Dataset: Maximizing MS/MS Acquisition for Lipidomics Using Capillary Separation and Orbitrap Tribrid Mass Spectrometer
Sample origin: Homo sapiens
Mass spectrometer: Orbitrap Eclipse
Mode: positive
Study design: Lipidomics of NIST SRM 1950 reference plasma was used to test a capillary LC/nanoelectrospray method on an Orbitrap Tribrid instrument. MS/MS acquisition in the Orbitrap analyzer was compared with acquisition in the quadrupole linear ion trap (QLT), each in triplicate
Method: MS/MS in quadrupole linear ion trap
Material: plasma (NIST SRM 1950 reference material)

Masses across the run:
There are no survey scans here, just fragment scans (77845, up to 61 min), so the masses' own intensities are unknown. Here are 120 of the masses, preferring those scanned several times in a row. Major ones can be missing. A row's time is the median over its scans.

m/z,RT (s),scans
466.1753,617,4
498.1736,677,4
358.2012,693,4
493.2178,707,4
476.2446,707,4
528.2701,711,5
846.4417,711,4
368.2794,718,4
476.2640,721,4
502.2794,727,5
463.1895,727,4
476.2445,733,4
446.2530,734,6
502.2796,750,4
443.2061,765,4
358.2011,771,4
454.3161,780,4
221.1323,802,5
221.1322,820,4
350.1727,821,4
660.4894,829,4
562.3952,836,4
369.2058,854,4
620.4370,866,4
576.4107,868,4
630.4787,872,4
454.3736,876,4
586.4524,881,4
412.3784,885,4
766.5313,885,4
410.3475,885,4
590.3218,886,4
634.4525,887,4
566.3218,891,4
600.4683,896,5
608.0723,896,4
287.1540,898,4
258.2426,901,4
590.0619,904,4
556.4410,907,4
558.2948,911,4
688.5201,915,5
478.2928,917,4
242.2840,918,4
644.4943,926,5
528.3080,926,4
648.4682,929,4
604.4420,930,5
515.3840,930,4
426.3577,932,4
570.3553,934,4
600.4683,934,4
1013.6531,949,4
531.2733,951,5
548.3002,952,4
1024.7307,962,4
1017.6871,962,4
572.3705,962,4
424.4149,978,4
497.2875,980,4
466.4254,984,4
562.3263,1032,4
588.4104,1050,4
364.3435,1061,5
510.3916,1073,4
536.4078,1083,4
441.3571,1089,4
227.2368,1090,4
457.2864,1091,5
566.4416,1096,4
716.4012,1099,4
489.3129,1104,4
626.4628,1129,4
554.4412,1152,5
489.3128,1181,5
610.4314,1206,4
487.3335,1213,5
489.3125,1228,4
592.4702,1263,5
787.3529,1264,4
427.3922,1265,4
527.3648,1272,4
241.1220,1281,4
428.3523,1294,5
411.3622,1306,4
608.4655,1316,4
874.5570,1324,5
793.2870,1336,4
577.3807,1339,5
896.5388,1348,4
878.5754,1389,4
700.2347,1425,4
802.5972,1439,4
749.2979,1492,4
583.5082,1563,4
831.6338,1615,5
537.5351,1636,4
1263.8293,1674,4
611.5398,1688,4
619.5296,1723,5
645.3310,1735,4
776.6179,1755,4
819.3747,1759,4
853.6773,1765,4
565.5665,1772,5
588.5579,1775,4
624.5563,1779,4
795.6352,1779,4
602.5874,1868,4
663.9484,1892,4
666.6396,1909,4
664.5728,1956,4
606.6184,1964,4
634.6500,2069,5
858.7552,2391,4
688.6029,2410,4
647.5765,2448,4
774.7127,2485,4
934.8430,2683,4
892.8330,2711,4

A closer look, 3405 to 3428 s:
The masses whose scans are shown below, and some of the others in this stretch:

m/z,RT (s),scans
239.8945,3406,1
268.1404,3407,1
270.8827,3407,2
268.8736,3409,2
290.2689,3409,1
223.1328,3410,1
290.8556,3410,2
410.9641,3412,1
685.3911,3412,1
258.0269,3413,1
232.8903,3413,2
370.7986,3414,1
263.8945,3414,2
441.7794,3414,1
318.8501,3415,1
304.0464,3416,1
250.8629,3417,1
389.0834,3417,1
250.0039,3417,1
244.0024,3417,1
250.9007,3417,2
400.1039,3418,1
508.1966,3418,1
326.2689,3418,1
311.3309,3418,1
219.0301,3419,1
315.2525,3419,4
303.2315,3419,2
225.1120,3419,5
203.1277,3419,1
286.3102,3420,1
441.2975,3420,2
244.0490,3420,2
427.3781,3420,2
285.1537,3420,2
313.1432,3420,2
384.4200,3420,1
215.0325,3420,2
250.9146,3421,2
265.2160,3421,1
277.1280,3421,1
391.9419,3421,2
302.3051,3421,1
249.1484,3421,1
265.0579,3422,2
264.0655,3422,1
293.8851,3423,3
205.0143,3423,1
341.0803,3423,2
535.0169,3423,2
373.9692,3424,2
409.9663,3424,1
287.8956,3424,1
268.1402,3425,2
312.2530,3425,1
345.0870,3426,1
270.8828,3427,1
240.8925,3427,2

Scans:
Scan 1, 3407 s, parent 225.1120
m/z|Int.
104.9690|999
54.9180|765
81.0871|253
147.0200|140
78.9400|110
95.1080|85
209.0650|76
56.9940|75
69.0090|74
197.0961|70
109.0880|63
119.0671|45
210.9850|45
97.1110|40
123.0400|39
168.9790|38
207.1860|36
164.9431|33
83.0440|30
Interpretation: Ion formula C12H17O4+; adduct and structure open. A better scan would help confirm this.

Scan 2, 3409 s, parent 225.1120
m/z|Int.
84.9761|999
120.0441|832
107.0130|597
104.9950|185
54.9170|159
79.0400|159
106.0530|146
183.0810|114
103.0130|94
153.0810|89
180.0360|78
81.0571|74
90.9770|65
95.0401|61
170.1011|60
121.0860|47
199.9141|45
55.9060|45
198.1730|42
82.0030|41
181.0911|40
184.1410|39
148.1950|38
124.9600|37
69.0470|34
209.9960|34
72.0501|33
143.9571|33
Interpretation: Ion formula C12H17O4+; adduct and structure open. A better scan would help confirm this. Much of the strong signal is not assigned to this ion.

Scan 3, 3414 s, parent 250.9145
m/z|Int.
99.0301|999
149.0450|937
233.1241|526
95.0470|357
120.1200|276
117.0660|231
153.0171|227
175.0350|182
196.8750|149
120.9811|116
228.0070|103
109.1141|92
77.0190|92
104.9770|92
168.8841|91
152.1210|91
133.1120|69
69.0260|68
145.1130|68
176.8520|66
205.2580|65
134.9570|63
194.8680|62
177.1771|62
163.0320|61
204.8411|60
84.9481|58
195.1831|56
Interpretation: Not annotated.

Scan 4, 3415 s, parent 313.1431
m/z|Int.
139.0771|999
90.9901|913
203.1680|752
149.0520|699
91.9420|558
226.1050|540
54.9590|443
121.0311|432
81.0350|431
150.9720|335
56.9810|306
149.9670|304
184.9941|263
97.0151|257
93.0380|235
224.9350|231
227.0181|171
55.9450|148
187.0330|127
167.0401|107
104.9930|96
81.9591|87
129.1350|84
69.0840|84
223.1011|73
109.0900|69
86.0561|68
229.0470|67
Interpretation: Tentative composition C19H21O4+. A better scan would help confirm this. Much of the strong signal is not assigned to this ion.

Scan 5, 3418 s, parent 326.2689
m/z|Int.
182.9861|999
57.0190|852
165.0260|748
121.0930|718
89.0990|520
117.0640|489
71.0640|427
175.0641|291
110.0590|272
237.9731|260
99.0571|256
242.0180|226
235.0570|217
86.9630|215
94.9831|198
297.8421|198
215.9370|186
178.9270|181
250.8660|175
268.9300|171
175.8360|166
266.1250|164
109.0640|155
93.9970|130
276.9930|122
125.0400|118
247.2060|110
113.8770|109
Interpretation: Tentative composition C19H36NO3+. Much of the strong signal is not assigned to this ion.

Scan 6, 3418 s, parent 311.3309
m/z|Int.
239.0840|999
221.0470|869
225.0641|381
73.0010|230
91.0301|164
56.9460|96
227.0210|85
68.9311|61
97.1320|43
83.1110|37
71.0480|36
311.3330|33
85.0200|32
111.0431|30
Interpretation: Likely siloxane background ion. A better scan would help confirm this.

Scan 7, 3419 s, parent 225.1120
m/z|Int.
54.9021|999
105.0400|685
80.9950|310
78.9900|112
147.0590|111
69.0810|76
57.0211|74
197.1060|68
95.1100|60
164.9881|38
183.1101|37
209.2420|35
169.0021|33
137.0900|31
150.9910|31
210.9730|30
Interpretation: Ion formula C12H17O4+; adduct and structure open. A better scan would help confirm this.

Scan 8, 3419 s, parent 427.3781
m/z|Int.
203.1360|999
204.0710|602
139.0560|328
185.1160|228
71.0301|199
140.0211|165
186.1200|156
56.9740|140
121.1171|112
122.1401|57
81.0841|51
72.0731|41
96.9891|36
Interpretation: Tentative composition C26H51O4+. Much of the strong signal is not assigned to this ion.

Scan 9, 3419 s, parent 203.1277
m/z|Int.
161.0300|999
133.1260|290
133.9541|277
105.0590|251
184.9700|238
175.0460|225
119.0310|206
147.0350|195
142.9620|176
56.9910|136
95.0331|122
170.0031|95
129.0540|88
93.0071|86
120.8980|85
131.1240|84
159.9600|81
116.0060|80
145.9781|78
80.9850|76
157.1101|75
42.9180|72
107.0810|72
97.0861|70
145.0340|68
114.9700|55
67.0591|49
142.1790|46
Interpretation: Tentative composition C10H19O4+. Much of the strong signal is not assigned to this ion.

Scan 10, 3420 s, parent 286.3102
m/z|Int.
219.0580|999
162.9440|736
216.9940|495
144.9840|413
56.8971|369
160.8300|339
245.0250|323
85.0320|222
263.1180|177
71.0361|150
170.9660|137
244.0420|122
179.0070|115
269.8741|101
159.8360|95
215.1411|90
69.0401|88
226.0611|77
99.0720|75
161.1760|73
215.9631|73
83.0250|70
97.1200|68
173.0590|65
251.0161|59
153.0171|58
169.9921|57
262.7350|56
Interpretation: Tentative composition C18H40NO+. Much of the strong signal is not assigned to this ion.

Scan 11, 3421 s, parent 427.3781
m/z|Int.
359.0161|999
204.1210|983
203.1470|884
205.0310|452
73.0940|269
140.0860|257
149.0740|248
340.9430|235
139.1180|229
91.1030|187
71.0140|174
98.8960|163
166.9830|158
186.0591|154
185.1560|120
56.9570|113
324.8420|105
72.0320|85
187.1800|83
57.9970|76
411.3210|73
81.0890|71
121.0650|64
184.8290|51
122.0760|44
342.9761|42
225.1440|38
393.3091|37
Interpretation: Ion formula C26H51O4+; adduct and structure open. A better scan would help confirm this. Much of the strong signal is not assigned to this ion.

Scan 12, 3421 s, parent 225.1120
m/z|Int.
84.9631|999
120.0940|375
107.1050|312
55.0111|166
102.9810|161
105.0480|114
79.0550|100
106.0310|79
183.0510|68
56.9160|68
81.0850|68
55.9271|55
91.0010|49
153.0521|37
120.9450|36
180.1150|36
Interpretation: Ion formula C12H17O4+; adduct and structure open. A better scan would help confirm this. Much of the strong signal is not assigned to this ion.

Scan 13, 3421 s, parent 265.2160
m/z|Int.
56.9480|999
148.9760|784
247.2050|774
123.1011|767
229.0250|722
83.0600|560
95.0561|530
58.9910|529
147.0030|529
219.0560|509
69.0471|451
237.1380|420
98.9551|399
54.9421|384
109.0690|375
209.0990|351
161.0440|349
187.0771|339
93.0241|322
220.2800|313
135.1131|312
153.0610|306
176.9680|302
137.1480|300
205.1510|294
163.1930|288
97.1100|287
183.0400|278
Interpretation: Losses from the precursor: H2O to 247.2050.

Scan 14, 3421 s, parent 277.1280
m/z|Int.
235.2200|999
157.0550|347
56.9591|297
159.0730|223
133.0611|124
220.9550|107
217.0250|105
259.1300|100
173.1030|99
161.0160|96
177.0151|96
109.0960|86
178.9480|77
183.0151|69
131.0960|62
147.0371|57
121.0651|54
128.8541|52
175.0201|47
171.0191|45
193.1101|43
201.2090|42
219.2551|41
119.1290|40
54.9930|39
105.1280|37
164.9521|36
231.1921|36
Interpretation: Unknown.

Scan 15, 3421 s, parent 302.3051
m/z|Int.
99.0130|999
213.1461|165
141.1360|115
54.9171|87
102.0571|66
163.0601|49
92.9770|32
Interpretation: Tentative composition C18H40NO2+. Much of the strong signal is not assigned to this ion.

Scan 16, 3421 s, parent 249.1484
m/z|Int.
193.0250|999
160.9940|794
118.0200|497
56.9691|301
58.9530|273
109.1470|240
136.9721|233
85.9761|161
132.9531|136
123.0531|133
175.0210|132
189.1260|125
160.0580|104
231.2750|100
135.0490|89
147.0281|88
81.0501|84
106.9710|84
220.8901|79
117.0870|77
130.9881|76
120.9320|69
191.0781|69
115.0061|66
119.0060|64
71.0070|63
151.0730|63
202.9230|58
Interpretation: Tentative composition C15H21O3+. Much of the strong signal is not assigned to this ion.

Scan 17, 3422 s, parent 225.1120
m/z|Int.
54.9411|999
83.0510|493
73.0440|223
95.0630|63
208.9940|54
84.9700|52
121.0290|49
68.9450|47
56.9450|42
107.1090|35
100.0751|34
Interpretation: Ion formula C12H17O4+; adduct and structure open. A better scan would help confirm this. Much of the strong signal is not assigned to this ion.

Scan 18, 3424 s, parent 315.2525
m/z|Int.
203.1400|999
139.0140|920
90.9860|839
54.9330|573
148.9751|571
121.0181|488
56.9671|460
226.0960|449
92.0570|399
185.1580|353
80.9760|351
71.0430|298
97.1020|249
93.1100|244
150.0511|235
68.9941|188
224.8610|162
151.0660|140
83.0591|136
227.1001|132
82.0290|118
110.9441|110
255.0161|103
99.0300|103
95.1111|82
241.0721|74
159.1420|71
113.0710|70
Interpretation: No annotation.

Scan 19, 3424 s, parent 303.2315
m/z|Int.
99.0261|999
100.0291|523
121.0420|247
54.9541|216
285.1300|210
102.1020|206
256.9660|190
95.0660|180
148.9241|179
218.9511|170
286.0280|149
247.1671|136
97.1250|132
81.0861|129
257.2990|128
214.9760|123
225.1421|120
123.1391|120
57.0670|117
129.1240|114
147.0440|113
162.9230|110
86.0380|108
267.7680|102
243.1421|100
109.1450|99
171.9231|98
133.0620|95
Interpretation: Tentative composition C20H31O2+. A better scan would help confirm this. Much of the strong signal is not assigned to this ion.

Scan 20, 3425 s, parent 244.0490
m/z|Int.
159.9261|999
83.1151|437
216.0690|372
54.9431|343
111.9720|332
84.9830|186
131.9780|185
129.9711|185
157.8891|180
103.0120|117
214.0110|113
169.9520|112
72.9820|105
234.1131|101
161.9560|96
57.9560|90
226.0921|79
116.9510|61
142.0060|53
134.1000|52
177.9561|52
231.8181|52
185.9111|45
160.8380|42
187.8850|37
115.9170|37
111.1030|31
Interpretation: Likely inorganic or metal-containing ion.

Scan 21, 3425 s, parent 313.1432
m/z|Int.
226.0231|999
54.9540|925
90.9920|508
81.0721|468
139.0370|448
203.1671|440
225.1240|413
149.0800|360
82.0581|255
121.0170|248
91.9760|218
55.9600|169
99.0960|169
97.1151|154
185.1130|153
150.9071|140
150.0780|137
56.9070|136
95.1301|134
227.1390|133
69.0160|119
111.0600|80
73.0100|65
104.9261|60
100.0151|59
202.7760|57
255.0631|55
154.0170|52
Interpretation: Tentative composition C19H21O4+. A better scan would help confirm this. Much of the strong signal is not assigned to this ion.

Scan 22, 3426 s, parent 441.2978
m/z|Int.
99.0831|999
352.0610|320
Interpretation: Tentative composition C26H42NaO4+. Another ion of the same compound would help confirm this. Much of the strong signal is not assigned to this ion.

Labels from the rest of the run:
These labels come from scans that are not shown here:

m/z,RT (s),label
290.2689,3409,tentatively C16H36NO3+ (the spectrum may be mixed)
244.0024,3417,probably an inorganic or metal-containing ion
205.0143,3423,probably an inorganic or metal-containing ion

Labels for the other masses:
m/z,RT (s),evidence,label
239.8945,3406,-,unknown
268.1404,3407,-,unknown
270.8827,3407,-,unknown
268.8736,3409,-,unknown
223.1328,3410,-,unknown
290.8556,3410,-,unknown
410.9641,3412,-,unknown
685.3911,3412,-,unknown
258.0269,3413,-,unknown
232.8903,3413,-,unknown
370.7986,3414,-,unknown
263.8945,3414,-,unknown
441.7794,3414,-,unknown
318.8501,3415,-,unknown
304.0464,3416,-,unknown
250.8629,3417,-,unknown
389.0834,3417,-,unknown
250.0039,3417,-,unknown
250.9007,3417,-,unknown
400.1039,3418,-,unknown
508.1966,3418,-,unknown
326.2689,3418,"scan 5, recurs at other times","tentatively C19H36NO3+ (the spectrum may be mixed) (perhaps background, or a peak's tail)"
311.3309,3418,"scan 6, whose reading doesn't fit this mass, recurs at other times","unknown (perhaps background, or a peak's tail)"
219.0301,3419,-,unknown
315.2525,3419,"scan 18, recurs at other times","unknown (perhaps background, or a peak's tail)"
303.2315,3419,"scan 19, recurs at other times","tentatively C20H31O2+ (the spectrum may be mixed) (perhaps background, or a peak's tail)"
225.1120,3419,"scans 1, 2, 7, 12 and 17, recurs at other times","probably C12H17O4+ (perhaps background, or a peak's tail)"
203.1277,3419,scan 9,tentatively C10H19O4+ (the spectrum may be mixed)
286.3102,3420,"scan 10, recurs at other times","tentatively C18H40NO+ (the spectrum may be mixed) (perhaps background, or a peak's tail)"
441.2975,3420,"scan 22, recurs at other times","tentatively C26H42NaO4+ (the spectrum may be mixed) (perhaps background, or a peak's tail)"
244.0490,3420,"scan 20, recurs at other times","probably an inorganic or metal-containing ion (perhaps background, or a peak's tail)"
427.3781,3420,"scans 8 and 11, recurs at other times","tentatively C26H51O4+ (the spectrum may be mixed) (perhaps background, or a peak's tail)"
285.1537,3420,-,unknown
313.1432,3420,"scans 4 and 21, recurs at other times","tentatively C19H21O4+ (the spectrum may be mixed) (perhaps background, or a peak's tail)"
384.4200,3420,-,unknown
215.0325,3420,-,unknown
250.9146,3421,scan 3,unknown
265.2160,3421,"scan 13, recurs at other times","unknown (perhaps background, or a peak's tail)"
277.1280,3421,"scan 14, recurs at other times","unknown (perhaps background, or a peak's tail)"
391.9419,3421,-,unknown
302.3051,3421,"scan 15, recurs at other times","tentatively C18H40NO2+ (the spectrum may be mixed) (perhaps background, or a peak's tail)"
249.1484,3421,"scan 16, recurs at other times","tentatively C15H21O3+ (the spectrum may be mixed) (perhaps background, or a peak's tail)"
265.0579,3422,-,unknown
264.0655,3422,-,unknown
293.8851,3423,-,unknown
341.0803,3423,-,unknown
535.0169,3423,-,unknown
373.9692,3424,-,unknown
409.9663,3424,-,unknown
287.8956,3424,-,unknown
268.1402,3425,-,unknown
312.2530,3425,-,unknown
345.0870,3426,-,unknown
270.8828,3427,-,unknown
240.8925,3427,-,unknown